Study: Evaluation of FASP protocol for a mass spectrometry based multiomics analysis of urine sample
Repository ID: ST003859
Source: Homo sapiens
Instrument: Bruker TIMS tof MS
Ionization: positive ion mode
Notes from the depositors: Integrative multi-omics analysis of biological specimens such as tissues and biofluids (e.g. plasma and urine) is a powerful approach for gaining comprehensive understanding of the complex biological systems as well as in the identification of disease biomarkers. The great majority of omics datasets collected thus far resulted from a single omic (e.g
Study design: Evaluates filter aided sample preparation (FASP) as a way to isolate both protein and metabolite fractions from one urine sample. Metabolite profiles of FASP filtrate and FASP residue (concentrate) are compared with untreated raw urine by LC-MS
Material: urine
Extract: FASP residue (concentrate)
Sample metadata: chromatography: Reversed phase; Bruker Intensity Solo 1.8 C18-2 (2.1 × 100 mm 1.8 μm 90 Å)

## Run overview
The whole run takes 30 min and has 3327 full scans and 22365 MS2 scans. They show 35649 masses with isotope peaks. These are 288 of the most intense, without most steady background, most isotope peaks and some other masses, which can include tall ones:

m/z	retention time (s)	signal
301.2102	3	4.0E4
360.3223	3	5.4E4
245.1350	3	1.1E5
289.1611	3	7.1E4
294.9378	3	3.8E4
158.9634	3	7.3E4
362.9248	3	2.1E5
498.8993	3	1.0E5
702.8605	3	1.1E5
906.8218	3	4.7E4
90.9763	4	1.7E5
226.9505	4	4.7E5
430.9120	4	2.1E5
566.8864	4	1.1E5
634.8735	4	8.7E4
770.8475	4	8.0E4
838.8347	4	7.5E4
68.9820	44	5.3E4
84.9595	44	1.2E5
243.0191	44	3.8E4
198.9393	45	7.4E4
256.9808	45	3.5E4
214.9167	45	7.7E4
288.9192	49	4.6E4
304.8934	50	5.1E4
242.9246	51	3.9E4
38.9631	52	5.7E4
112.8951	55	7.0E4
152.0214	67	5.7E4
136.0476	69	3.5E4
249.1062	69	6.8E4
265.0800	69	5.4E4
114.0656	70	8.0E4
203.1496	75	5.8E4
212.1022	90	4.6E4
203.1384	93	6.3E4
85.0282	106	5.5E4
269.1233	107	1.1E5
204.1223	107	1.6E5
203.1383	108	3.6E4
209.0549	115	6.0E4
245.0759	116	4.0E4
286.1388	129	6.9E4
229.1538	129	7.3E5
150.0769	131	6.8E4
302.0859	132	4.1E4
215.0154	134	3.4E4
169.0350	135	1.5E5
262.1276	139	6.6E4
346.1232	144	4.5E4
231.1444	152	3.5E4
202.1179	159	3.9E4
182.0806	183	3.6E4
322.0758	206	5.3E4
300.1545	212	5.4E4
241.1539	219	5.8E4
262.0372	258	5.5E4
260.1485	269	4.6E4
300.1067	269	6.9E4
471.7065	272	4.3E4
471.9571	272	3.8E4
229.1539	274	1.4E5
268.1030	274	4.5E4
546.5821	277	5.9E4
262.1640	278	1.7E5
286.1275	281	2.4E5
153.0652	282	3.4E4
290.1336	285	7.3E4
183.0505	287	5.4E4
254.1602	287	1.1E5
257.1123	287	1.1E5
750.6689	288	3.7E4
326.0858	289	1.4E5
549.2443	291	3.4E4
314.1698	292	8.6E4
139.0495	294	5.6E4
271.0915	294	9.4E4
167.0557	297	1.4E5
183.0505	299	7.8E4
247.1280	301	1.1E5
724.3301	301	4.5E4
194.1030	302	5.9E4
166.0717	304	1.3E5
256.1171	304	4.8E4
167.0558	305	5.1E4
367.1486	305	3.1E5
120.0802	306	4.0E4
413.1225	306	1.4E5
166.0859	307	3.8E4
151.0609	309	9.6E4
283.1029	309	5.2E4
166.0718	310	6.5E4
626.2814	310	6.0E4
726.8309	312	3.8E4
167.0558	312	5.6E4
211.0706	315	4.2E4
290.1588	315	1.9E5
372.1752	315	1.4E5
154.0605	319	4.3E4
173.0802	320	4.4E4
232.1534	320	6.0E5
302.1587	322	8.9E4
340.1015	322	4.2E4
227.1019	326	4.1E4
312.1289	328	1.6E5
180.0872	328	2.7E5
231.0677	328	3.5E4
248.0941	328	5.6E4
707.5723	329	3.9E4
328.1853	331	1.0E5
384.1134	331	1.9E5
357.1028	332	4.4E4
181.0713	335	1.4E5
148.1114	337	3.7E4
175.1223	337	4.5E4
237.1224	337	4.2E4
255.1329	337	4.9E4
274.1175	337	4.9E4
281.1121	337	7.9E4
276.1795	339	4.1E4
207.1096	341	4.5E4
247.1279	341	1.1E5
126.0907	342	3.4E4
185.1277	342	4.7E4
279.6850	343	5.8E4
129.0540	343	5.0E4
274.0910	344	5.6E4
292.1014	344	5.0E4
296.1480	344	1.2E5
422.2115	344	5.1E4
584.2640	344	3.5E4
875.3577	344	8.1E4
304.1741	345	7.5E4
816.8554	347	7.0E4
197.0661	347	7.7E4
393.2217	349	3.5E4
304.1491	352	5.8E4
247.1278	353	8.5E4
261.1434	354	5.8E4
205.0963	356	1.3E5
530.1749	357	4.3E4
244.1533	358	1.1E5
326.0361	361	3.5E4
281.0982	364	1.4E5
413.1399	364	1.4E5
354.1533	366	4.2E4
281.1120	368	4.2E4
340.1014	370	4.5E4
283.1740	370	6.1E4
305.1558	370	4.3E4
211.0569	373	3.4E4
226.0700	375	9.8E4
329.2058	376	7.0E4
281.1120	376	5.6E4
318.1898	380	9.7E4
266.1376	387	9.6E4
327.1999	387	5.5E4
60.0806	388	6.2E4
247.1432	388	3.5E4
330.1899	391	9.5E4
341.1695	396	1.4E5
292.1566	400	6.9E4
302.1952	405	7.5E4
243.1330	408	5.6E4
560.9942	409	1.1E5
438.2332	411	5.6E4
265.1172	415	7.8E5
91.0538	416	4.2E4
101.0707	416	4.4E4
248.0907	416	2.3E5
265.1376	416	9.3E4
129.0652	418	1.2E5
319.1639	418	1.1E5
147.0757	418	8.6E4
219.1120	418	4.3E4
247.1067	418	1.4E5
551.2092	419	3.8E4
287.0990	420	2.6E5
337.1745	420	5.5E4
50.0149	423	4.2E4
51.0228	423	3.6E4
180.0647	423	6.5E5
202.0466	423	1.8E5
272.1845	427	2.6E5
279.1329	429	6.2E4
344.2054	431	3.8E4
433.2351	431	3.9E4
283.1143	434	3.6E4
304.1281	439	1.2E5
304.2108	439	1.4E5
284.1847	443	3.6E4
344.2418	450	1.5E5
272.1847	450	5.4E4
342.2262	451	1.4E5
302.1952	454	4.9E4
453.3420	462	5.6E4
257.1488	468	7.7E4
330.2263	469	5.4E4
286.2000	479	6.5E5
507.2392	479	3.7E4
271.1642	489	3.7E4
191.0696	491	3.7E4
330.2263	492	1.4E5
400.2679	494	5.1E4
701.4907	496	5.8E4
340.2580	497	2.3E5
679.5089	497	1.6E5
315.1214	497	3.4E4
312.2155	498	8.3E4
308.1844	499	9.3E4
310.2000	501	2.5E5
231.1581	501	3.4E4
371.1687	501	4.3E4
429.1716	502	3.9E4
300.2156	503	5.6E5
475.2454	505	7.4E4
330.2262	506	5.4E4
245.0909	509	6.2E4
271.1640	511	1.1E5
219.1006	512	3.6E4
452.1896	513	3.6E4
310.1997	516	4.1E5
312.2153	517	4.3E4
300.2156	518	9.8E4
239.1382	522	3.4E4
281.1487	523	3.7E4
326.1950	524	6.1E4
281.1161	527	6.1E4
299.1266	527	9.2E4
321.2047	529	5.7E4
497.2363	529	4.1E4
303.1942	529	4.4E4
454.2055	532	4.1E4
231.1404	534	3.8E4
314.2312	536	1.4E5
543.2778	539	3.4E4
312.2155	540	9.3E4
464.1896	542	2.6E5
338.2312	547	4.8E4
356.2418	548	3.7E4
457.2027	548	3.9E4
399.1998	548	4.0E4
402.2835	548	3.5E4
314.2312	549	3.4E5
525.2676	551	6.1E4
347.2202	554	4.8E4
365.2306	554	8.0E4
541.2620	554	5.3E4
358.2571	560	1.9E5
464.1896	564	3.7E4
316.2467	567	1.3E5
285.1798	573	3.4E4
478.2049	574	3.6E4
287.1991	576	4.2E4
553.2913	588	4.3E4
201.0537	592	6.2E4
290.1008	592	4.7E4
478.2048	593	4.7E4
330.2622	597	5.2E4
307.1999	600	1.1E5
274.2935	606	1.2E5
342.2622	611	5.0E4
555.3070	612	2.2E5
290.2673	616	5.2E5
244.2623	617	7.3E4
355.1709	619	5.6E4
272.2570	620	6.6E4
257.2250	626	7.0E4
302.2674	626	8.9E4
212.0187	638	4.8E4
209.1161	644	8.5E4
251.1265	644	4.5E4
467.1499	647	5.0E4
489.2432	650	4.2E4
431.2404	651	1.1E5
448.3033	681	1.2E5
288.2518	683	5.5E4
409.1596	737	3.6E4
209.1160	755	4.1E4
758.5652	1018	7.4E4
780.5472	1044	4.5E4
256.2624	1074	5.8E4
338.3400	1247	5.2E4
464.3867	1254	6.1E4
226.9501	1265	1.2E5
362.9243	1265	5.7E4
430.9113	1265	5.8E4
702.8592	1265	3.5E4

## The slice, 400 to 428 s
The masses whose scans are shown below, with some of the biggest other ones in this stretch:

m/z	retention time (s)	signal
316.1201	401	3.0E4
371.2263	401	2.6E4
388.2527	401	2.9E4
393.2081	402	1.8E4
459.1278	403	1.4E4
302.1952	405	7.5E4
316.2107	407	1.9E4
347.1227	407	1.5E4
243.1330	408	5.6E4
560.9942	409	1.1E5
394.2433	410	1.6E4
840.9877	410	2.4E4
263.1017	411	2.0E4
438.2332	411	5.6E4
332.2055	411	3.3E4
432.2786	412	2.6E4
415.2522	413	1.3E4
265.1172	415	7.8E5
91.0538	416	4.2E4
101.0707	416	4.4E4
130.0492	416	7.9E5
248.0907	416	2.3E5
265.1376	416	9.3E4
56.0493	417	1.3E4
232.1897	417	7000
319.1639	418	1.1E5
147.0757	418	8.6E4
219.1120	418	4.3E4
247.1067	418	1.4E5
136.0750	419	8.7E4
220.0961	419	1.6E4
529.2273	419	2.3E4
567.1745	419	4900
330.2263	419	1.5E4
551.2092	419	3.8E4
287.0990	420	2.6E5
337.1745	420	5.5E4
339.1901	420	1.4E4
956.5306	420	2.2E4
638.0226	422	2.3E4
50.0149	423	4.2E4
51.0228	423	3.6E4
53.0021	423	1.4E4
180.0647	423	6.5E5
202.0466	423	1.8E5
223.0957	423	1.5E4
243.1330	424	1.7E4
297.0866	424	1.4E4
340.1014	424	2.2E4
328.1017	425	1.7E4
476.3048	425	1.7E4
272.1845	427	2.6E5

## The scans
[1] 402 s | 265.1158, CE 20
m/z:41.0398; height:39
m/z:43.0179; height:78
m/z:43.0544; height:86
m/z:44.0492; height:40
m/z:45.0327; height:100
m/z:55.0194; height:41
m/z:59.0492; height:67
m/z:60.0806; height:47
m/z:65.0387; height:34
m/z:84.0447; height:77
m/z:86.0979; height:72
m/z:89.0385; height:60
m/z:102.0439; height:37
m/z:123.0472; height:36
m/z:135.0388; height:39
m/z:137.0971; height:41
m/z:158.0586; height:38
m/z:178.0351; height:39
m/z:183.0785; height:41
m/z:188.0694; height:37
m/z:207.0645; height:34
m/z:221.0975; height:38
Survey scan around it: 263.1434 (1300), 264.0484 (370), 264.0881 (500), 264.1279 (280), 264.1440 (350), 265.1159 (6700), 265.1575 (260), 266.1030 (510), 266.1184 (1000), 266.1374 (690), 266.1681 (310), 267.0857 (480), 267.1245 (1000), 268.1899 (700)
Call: Best ion formula, uncertain: C11H18N2NaO4+. Another ion of the same compound would help confirm this.
Assigned peaks:
- m/z 188.0694 C11H10NO2+
- m/z 178.0351 C6H7N2NaO3+•
- m/z 158.0586 C10H8NO+
- m/z 135.0388 C3H7N2O4+ (loss of C8H11Na)
- m/z 89.0385 C7H5+
- m/z 84.0447 C4H6NO+ (loss of C7H12NNaO3)
- m/z 65.0387 C5H5+
- m/z 60.0806 C3H10N+
- m/z 59.0492 C3H7O+
- m/z 45.0327 C2H5O+
- m/z 44.0492 C2H6N+
- m/z 43.0544 C3H7+
- m/z 43.0179 C2H3O+

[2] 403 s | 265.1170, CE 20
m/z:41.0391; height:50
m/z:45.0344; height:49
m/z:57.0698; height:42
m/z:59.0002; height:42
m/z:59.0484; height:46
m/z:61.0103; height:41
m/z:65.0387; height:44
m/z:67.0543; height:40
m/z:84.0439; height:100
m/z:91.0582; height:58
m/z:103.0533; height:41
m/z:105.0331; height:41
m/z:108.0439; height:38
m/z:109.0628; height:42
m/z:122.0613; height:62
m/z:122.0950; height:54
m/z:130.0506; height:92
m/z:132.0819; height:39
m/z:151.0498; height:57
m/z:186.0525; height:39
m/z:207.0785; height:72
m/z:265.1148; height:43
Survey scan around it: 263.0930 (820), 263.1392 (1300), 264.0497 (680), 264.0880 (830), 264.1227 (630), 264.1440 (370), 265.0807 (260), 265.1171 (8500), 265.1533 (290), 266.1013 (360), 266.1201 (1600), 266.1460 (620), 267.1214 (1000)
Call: Best ion formula, uncertain: C13H17N2O4+.

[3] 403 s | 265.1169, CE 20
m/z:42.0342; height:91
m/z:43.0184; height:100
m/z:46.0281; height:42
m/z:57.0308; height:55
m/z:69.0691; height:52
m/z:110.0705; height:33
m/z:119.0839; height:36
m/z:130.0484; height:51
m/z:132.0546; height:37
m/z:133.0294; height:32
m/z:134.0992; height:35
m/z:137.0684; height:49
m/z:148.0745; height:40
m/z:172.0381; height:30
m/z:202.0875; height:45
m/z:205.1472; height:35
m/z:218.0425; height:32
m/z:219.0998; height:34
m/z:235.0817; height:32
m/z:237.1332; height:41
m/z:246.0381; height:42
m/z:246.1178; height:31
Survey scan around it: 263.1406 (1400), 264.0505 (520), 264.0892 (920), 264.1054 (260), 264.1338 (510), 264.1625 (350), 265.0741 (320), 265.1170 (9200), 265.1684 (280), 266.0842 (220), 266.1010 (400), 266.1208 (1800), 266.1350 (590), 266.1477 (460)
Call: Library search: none. No formula scored well. By mass alone: 132.0546 C7H6N3+, 110.0705 C5H8N3+, 69.0691 C5H9+, 42.0342 C2H4N+. Possible markers: 110.0705 (histidine immonium).

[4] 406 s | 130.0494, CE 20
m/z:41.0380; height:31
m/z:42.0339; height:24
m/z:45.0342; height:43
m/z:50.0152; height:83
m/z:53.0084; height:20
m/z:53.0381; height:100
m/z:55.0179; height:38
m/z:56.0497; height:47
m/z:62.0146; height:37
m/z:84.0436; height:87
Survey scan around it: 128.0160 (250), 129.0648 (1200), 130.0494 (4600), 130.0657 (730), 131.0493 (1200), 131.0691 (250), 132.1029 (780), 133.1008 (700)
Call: Ion formula C5H8NO3+; adduct and structure open. Likely class: Carboxylic acids and derivatives.
Assigned peaks:
- m/z 84.0436 C4H6NO+ (loss of CH2O2)
- m/z 56.0497 C3H6N+ (loss of C2H2O3)
- m/z 55.0179 C3H3O+ (loss of C2H5NO2)
- m/z 53.0381 C4H5+ (loss of CH3NO3)
- m/z 50.0152 C4H2+•
- m/z 45.0342 C2H5O+ (loss of C3H3NO2)
- m/z 42.0339 C2H4N+ (loss of C3H4O3)
- m/z 41.0380 C3H5+ (loss of C2H3NO3)

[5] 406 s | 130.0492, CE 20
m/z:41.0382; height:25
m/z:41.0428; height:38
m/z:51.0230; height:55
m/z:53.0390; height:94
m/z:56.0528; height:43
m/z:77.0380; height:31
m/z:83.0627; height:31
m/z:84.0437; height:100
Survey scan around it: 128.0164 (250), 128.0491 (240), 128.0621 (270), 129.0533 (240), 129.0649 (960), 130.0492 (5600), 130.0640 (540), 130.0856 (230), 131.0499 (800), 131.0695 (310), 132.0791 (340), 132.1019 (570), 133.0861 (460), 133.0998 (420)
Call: C5H8NO3+; most likely C5H7NO3 as [M+H]+. No structure assigned.
Ranked candidates for C5H7NO3 [M+H]+:
- Pyroglutamic acid, O=C1CCC(C(=O)O)N1: 8%
- 4-hydroxy-2,3-dihydro-1H-pyrrole-2-carboxylic acid, O=C(O)C1CC(O)=CN1: 8%
- 3,6-dihydro-2H-oxazine-6-carboxylic acid, O=C(O)C1C=CCNO1: 6%
- 6-oxa-1-azabicyclo[3.1.0]hexane-2-carboxylic acid, O=C(O)C1CCC2ON21: 4%
- 2-amino-3-oxopent-4-enoic acid, C=CC(=O)C(N)C(=O)O: 3%
- not listed: 71%
Assigned peaks:
- m/z 84.0437 C4H6NO+ (loss of CH2O2)
- m/z 53.0390 C4H5+ (loss of CH3NO3)
- m/z 51.0230 C4H3+ (loss of CH5NO3)
- m/z 41.0382 C3H5+ (loss of C2H3NO3)

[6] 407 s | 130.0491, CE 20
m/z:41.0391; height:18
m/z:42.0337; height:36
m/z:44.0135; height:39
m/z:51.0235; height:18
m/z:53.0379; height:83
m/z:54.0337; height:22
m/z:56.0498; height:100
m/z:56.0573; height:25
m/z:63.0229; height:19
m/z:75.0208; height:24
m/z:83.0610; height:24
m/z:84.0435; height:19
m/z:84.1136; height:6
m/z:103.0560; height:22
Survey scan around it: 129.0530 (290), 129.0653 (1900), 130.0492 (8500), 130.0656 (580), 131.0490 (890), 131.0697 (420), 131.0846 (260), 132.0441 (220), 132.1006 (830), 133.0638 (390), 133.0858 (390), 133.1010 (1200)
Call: C5H8NO3+; most likely C5H7NO3 as [M+H]+. No structure assigned. Likely class: Carboxylic acids and derivatives.
Ranked candidates for C5H7NO3 [M+H]+:
- Pyroglutamic acid, O=C1CCC(C(=O)O)N1: 28%
- not listed: 72%
Assigned peaks:
- m/z 84.0435 C4H6NO+ (loss of CH2O2)
- m/z 56.0498 C3H6N+ (loss of C2H2O3)
- m/z 54.0337 C3H4N+ (loss of C2H4O3)
- m/z 53.0379 C4H5+ (loss of CH3NO3)
- m/z 51.0235 C4H3+ (loss of CH5NO3)
- m/z 44.0135 CH2NO+ (loss of C4H6O2)
- m/z 42.0337 C2H4N+ (loss of C3H4O3)
- m/z 41.0391 C3H5+ (loss of C2H3NO3)

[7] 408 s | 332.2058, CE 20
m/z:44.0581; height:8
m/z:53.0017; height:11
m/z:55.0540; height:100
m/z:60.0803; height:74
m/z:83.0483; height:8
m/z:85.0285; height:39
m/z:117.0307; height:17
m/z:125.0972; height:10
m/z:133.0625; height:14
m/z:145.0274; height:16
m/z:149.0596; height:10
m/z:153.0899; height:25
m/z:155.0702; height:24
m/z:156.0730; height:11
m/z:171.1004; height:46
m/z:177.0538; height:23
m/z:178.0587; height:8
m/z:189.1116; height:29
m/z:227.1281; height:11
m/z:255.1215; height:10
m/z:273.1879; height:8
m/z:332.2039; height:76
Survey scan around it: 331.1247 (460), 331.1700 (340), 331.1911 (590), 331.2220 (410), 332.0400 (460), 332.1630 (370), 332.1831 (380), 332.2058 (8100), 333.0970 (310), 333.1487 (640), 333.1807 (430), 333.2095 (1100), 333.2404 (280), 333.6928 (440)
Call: Probably CAR 9:1;O2, C16H29NO6, as [M+H]+.
Assigned peaks:
- m/z 332.2039 C16H30NO6+ precursor
- m/z 255.1215 C13H19O5+
- m/z 189.1116 C9H17O4+ (loss of C7H13NO2)
- m/z 177.0538 C10H9O3+
- m/z 171.1004 C9H15O3+ (loss of C7H15NO3)
- m/z 155.0702 C8H11O3+ (loss of C8H19NO3)
- m/z 153.0899 C9H13O2+ (loss of C7H17NO4)
- m/z 149.0596 C9H9O2+
- m/z 145.0274 C9H5O2+
- m/z 85.0285 C4H5O2+
- m/z 83.0483 C5H7O+
- m/z 60.0803 C3H10N+
- m/z 55.0540 C4H7+
- m/z 53.0017 C3HO+

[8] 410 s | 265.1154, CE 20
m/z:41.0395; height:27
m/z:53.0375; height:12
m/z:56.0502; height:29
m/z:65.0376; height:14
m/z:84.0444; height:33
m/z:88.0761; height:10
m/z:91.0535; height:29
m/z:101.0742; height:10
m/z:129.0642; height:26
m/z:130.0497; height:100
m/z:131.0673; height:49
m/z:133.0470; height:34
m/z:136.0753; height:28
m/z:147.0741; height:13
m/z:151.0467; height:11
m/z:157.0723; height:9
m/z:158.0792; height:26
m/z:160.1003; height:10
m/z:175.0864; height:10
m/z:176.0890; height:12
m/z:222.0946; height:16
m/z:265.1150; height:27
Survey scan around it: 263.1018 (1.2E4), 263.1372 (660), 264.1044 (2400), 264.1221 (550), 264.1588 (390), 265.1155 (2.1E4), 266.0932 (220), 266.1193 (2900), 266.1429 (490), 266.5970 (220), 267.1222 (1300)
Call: C11H18N2NaO4+; most likely C11H18N2O4 as [M+Na]+. No structure assigned. Likely class: Carboxylic acids and derivatives. Another ion of the same compound would help confirm this.
Assigned peaks:
- m/z 265.1150 C11H18N2NaO4+ precursor
- m/z 175.0864 C10H11N2O+
- m/z 157.0723 C8H10N2Na+ (loss of C3H8O4)
- m/z 151.0467 C5H8N2NaO2+ (loss of C6H10O2)
- m/z 136.0753 C8H10NO+ (loss of C3H8NNaO3)
- m/z 130.0497 C5H8NO3+ (loss of C6H10NNaO)
- m/z 91.0535 C7H7+ (loss of C4H11N2NaO4)
- m/z 88.0761 C4H10NO+ (loss of C7H8NNaO3)
- m/z 84.0444 C4H6NO+ (loss of C7H12NNaO3)
- m/z 65.0376 C5H5+
- m/z 56.0502 C3H6N+
- m/z 53.0375 C4H5+

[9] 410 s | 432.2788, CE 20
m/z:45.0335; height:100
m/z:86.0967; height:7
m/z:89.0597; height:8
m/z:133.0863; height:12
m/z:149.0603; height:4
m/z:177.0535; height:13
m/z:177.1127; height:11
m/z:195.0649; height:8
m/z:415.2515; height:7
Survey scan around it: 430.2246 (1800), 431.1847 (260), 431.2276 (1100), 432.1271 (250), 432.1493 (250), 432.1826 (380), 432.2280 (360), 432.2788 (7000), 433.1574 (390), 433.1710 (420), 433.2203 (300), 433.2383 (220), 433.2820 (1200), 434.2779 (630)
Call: Tentatively Nonaethylene glycol, OCCOCCOCCOCCOCCOCCOCCOCCOCCO (C18H38O10, [M+NH4]+). Likely class: Organooxygen compounds.
Ranked candidates for C18H38O10 [M+NH4]+:
- Nonaethylene glycol, OCCOCCOCCOCCOCCOCCOCCOCCOCCO: 65%
- not listed: 35%
Assigned peaks:
- m/z 415.2515 C18H39O10+ (loss of NH3)
- m/z 195.0649 C10H11O4+
- m/z 177.0535 C10H9O3+
- m/z 133.0863 C6H13O3+
- m/z 89.0597 C4H9O2+
- m/z 45.0335 C2H5O+

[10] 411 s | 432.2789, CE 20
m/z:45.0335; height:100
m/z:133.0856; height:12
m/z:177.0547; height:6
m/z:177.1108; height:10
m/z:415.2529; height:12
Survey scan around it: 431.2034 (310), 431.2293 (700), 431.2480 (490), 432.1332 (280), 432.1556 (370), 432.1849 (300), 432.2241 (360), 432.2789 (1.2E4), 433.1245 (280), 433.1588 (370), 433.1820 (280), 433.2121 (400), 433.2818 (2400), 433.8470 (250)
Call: Tentatively Nonaethylene glycol, OCCOCCOCCOCCOCCOCCOCCOCCOCCO (C18H38O10, [M+NH4]+). Likely class: Organooxygen compounds.
Ranked candidates for C18H38O10 [M+NH4]+:
- Nonaethylene glycol, OCCOCCOCCOCCOCCOCCOCCOCCOCCO: 67%
- not listed: 33%
Assigned peaks:
- m/z 415.2529 C18H39O10+ (loss of NH3)
- m/z 177.1108 C8H17O4+
- m/z 177.0547 C10H9O3+
- m/z 133.0856 C6H13O3+
- m/z 45.0335 C2H5O+

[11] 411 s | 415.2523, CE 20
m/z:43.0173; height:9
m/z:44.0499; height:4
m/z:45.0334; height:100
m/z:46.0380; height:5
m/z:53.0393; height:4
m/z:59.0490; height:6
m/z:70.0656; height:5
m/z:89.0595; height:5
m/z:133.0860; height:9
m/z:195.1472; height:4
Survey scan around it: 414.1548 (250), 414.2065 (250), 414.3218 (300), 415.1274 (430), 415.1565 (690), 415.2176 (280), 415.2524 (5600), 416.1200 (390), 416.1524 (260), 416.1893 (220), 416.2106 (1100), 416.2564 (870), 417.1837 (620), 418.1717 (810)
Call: Comes out with scan 9, and the two masses fit one molecule, C18H38O10, as [M+NH4]+ there and [M+H]+ here. [M+H]+ of C18H38O10; a weak lead is Nonaethylene glycol, OCCOCCOCCOCCOCCOCCOCCOCCOCCO or something close to it.
Ranked candidates for C18H38O10 [M+H]+:
- Nonaethylene glycol, OCCOCCOCCOCCOCCOCCOCCOCCOCCO: 39%
- not listed: 61%
Assigned peaks:
- m/z 133.0860 C6H13O3+
- m/z 89.0595 C4H9O2+
- m/z 59.0490 C3H7O+
- m/z 53.0393 C4H5+
- m/z 45.0334 C2H5O+
- m/z 43.0173 C2H3O+

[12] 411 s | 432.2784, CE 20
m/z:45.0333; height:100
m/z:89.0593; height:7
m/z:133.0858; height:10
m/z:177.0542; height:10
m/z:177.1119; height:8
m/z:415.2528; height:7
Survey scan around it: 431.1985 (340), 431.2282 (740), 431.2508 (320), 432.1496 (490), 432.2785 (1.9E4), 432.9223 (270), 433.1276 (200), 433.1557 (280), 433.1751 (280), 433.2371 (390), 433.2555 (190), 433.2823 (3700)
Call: Tentatively Nonaethylene glycol, OCCOCCOCCOCCOCCOCCOCCOCCOCCO (C18H38O10, [M+NH4]+).
Ranked candidates for C18H38O10 [M+NH4]+:
- Nonaethylene glycol, OCCOCCOCCOCCOCCOCCOCCOCCOCCO: 69%
- not listed: 31%
Assigned peaks:
- m/z 415.2528 C18H39O10+ (loss of NH3)
- m/z 177.1119 C8H17O4+
- m/z 177.0542 C10H9O3+
- m/z 133.0858 C6H13O3+
- m/z 89.0593 C4H9O2+
- m/z 45.0333 C2H5O+

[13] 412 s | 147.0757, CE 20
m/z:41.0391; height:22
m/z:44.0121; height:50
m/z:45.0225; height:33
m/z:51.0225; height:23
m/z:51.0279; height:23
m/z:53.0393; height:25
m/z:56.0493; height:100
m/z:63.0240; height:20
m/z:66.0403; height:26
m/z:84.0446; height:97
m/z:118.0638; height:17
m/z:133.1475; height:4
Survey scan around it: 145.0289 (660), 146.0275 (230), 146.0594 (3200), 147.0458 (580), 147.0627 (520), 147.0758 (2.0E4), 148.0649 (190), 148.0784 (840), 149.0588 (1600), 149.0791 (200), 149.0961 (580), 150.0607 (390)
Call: C5H11N2O3+; most likely C5H10N2O3 as [M+H]+. No structure assigned.
Ranked candidates for C5H10N2O3 [M+H]+:
- Glutamine, NC(=O)CCC(N)C(=O)O: 17%
- not listed: 83%
Assigned peaks:
- m/z 84.0446 C4H6NO+ (loss of CH5NO2)
- m/z 56.0493 C3H6N+ (loss of C2H5NO3)
- m/z 53.0393 C4H5+ (loss of CH6N2O3)
- m/z 51.0225 C4H3+
- m/z 44.0121 CH2NO+ (loss of C4H9NO2)
- m/z 41.0391 C3H5+ (loss of C2H6N2O3)

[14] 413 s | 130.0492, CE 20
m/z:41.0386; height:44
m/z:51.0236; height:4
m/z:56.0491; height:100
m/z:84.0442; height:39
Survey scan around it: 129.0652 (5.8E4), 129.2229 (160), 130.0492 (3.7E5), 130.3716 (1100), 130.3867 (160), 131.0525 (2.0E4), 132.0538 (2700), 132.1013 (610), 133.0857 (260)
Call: Comes out with scan 8, which has this ion among its fragments, so it may be a piece formed before the scan. From this scan alone: Ion formula C5H8NO3+; adduct and structure open. Likely class: Carboxylic acids and derivatives. May be an in-source fragment.
Assigned peaks:
- m/z 84.0442 C4H6NO+ (loss of CH2O2)
- m/z 56.0491 C3H6N+ (loss of C2H2O3)
- m/z 51.0236 C4H3+ (loss of CH5NO3)
- m/z 41.0386 C3H5+ (loss of C2H3NO3)

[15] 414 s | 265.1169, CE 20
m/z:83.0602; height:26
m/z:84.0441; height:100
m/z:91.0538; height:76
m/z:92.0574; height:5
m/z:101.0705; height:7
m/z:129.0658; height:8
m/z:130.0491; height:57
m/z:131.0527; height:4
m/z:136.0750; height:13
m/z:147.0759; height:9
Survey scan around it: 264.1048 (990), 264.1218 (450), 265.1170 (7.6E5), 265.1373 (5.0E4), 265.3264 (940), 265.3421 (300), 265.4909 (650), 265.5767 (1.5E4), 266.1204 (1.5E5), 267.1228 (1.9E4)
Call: Neutral formula C13H16N2O4 ([M+H]+); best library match Phenylacetylglutamine, SMILES c1cccc(CC(=O)NC(CCC(N)=O)C(=O)O)c1. (Carboxylic acids and derivatives).
Assigned peaks:
- m/z 147.0759 C5H11N2O3+ (loss of C8H6O)
- m/z 136.0750 C8H10NO+ (loss of C5H7NO3)
- m/z 130.0491 C5H8NO3+ (loss of C8H9NO)
- m/z 129.0658 C5H9N2O2+ (loss of C8H8O2)
- m/z 101.0705 C4H9N2O+ (loss of C9H8O3)
- m/z 91.0538 C7H7+ benzyl/tropylium
- m/z 84.0441 C4H6NO+ (loss of C9H11NO3)
- m/z 83.0602 C4H7N2+ (loss of C9H10O4)

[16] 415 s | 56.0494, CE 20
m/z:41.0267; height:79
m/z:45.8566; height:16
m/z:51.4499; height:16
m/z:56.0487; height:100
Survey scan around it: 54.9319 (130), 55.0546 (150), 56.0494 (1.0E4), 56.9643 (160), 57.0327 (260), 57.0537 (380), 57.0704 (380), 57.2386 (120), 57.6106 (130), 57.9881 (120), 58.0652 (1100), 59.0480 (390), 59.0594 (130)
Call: Elutes with scan 6, which has this ion among its fragments, so it may be a piece broken off in the ion source. Without that clue: Best ion formula, uncertain: C3H6N+. A better scan would help confirm this.
Ranked candidates for C3H5N [M+H]+:
- Propionitrile, CCC#N: 24%
- Propargylamine, C#CCN: 7%
- not listed: 69%

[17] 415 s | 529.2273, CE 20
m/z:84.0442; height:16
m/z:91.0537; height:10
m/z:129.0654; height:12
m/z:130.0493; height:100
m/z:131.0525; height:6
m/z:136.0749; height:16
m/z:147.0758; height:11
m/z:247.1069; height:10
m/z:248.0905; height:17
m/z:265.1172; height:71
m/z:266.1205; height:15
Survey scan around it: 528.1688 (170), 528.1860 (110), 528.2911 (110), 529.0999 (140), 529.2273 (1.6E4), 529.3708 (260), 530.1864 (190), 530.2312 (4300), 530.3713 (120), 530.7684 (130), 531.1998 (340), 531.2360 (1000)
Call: Ion formula C26H33N4O8+; adduct and structure open. Likely class: Carboxylic acids and derivatives.
Assigned peaks:
- m/z 265.1172 C13H17N2O4+
- m/z 248.0905 C13H14NO4+
- m/z 247.1069 C13H15N2O3+
- m/z 147.0758 C5H11N2O3+
- m/z 136.0749 C8H10NO+
- m/z 130.0493 C5H8NO3+
- m/z 129.0654 C5H9N2O2+
- m/z 91.0537 C7H7+
- m/z 84.0442 C4H6NO+

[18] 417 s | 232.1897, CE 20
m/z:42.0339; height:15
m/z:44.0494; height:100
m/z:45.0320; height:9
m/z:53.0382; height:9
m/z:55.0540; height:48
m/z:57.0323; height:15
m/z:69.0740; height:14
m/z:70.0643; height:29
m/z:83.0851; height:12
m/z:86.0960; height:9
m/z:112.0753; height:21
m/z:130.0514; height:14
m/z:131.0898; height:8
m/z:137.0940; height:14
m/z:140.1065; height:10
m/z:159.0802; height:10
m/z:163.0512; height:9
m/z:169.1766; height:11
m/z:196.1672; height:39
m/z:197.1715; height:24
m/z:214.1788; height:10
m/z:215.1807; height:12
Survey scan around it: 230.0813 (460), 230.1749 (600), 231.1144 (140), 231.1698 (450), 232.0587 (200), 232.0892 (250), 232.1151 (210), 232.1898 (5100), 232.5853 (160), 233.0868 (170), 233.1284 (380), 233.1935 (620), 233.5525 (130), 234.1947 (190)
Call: Ion formula C12H26NO3+; adduct and structure open.
Assigned peaks:
- m/z 214.1788 C12H24NO2+ (loss of H2O)
- m/z 112.0753 C6H10NO+
- m/z 86.0960 C5H12N+ (loss of C7H14O3)
- m/z 83.0851 C6H11+ (loss of C6H15NO3)
- m/z 70.0643 C4H8N+ (loss of C8H18O3)
- m/z 57.0323 C3H5O+ (loss of C9H21NO2)
- m/z 55.0540 C4H7+ (loss of C8H19NO3)
- m/z 53.0382 C4H5+
- m/z 44.0494 C2H6N+ (loss of C10H20O3)
- m/z 42.0339 C2H4N+ (loss of C10H22O3)

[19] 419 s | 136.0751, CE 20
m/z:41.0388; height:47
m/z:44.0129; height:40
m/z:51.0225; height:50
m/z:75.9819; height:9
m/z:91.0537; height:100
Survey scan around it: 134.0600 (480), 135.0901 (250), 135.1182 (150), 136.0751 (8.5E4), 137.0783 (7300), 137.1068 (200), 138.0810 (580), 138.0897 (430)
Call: Ion formula C8H10NO+; adduct and structure open.
Assigned peaks:
- m/z 91.0537 C7H7+ (loss of CH3NO)
- m/z 51.0225 C4H3+ (loss of C4H7NO)
- m/z 44.0129 CH2NO+ (loss of C7H8)
- m/z 41.0388 C3H5+ (loss of C5H5NO)

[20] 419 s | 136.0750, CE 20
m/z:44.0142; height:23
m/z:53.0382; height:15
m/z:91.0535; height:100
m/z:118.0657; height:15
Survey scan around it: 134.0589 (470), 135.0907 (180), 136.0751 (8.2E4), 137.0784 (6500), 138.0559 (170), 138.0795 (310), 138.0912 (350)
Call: Ion formula C8H10NO+; adduct and structure open.
Assigned peaks:
- m/z 91.0535 C7H7+ (loss of CH3NO)
- m/z 53.0382 C4H5+ (loss of C4H5NO)

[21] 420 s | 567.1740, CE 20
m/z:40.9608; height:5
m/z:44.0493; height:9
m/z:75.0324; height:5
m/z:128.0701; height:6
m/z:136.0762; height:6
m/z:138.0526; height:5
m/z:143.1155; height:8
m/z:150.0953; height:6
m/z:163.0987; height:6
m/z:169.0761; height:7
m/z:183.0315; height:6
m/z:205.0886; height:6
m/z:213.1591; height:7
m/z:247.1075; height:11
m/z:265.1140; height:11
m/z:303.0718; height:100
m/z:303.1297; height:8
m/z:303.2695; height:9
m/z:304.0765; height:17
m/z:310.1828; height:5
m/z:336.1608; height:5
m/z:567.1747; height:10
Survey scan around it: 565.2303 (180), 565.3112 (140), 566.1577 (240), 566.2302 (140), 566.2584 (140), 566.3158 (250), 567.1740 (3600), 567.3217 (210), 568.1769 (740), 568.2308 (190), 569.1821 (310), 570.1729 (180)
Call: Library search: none. No formula scored well. By mass alone: 128.0701 C6H10NO2+, 44.0493 C2H6N+.

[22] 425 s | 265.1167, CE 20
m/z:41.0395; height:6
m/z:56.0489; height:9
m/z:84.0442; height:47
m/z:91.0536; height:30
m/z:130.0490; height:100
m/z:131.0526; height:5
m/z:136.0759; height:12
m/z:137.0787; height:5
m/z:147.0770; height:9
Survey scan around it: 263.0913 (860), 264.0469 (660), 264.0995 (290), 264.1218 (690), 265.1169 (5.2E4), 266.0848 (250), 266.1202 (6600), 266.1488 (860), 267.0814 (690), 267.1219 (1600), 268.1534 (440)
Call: Putatively Phenylacetylglutamine (C13H16N2O4, [M+H]+): NC(=O)CCC(NC(=O)Cc1ccccc1)C(=O)O A positional isomer or stereoisomer could give the same spectrum. Belongs to Organic acids and derivatives / Carboxylic acids and derivatives.
Assigned peaks:
- m/z 136.0759 C8H10NO+ (loss of C5H7NO3)
- m/z 130.0490 C5H8NO3+ (loss of C8H9NO)
- m/z 91.0536 C7H7+ benzyl/tropylium
- m/z 84.0442 C4H6NO+ (loss of C9H11NO3)
- m/z 56.0489 C3H6N+

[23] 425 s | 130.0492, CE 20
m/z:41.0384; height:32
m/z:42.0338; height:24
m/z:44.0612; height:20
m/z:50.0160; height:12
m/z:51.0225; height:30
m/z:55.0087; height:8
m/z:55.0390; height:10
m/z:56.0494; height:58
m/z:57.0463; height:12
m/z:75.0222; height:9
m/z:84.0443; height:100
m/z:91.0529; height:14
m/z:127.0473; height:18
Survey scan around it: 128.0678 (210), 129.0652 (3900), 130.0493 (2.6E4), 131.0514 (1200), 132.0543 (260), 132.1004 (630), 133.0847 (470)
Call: Elutes with scan 15, whose fragments include this mass, so it may be a piece formed before the scan. From this scan alone: C5H8NO3+; most likely C5H7NO3 as [M+H]+. No structure assigned.
Ranked candidates for C5H7NO3 [M+H]+:
- Pyroglutamic acid, O=C1CCC(C(=O)O)N1: 8%
- 4-hydroxy-2,3-dihydro-1H-pyrrole-2-carboxylic acid, O=C(O)C1CC(O)=CN1: 8%
- 3,6-dihydro-2H-oxazine-6-carboxylic acid, O=C(O)C1C=CCNO1: 6%
- 6-oxa-1-azabicyclo[3.1.0]hexane-2-carboxylic acid, O=C(O)C1CCC2ON21: 4%
- 2-amino-3-oxopent-4-enoic acid, C=CC(=O)C(N)C(=O)O: 3%
- not listed: 71%
Assigned peaks:
- m/z 84.0443 C4H6NO+ (loss of CH2O2)
- m/z 56.0494 C3H6N+ (loss of C2H2O3)
- m/z 51.0225 C4H3+ (loss of CH5NO3)
- m/z 42.0338 C2H4N+ (loss of C3H4O3)
- m/z 41.0384 C3H5+ (loss of C2H3NO3)

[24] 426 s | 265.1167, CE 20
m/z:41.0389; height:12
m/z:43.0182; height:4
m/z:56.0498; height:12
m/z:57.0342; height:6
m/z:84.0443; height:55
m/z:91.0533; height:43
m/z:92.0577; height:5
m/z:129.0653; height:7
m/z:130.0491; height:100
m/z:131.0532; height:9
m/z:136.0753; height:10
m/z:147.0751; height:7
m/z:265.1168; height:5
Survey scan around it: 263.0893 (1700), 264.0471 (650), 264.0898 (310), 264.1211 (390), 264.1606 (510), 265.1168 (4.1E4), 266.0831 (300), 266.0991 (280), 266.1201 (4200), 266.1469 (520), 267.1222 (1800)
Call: Tentative: Phenylacetylglutamine (C13H16N2O4, [M+H]+), NC(=O)CCC(NC(=O)Cc1ccccc1)C(=O)O, or a close isomer.
Assigned peaks:
- m/z 265.1168 C13H17N2O4+ precursor
- m/z 147.0751 C5H11N2O3+ (loss of C8H6O)
- m/z 136.0753 C8H10NO+ (loss of C5H7NO3)
- m/z 130.0491 C5H8NO3+ (loss of C8H9NO)
- m/z 129.0653 C5H9N2O2+ (loss of C8H8O2)
- m/z 91.0533 C7H7+ (loss of C6H10N2O4)
- m/z 84.0443 C4H6NO+ (loss of C9H11NO3)
- m/z 56.0498 C3H6N+

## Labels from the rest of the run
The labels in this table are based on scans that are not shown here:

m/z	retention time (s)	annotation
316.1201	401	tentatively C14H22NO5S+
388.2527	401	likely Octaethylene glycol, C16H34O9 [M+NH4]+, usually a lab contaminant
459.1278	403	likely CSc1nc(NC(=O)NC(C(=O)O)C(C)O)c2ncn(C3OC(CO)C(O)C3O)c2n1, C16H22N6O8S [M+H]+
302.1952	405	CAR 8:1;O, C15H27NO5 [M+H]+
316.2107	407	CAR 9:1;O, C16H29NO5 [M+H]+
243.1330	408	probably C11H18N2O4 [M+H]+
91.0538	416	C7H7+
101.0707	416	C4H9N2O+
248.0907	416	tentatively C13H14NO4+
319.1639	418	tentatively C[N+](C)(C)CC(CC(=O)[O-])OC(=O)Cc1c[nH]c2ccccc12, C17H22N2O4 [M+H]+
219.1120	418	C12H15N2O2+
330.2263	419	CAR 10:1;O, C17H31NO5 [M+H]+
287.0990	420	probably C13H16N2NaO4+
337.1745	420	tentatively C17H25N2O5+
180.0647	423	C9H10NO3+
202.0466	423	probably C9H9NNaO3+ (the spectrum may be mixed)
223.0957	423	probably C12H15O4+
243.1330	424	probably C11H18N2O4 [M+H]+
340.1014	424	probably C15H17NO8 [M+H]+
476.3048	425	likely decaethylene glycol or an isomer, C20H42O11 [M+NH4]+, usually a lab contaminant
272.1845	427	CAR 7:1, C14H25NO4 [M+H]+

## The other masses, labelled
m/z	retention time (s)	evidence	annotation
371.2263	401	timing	probably [M+H]+ of the molecule that gives 388.2527 (likely Octaethylene glycol), usually a lab contaminant
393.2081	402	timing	probably [M+Na]+ of the molecule that gives 388.2527 (likely Octaethylene glycol), usually a lab contaminant
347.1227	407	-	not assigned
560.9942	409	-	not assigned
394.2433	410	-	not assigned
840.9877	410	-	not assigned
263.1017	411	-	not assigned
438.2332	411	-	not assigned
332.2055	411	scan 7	likely CAR 9:1;O2, C16H29NO6 [M+H]+
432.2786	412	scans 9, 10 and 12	tentatively Nonaethylene glycol, C18H38O10 [M+NH4]+, usually a lab contaminant
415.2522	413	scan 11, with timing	probably [M+H]+ of the molecule that gives 432.2786 (tentatively Nonaethylene glycol), usually a lab contaminant
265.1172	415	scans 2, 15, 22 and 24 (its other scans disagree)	putatively Phenylacetylglutamine, C13H16N2O4 [M+H]+
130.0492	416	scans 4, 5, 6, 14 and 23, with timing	probably [M+H-NH3]+ of the molecule that gives 147.0757 (C5H10N2O3)
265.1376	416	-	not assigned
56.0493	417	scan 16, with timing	C3H6N+, probably an in-source fragment of the molecule that gives 130.0492 (C5H7NO3)
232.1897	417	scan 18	C12H26NO3+
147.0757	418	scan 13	probably C5H10N2O3 [M+H]+
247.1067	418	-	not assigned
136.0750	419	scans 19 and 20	C8H10NO+
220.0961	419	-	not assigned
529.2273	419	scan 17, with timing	probably [2M+H]+ of the molecule that gives 287.0990 (C13H16N2O4)
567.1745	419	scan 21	not assigned
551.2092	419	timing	probably [2M+Na]+ of the molecule that gives 287.0990 (C13H16N2O4)
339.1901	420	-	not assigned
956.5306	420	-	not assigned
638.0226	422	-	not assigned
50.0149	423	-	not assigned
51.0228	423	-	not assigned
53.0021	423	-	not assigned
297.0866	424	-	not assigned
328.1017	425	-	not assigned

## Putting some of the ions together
- At 401 s, 3 masses probably come from one molecule, likely Octaethylene glycol (C16H34O9), usually a lab contaminant: 388.2527 [M+NH4]+, 371.2263 [M+H]+ and 393.2081 [M+Na]+.
- At 412 s, 2 masses probably come from one molecule, tentatively Nonaethylene glycol (C18H38O10), usually a lab contaminant: 432.2786 [M+NH4]+ and 415.2522 [M+H]+.
- At 416 s, 2 masses probably come from one molecule, C5H7NO3: 130.0492 [M+H]+ and 56.0493 fragment.
- At 418 s, 2 masses probably come from one molecule, C5H10N2O3: 147.0757 [M+H]+ and 130.0492 [M+H-NH3]+.
- At 420 s, 3 masses probably come from one molecule, C13H16N2O4: 287.0990 [M+Na]+, 529.2273 [2M+H]+ and 551.2092 [2M+Na]+.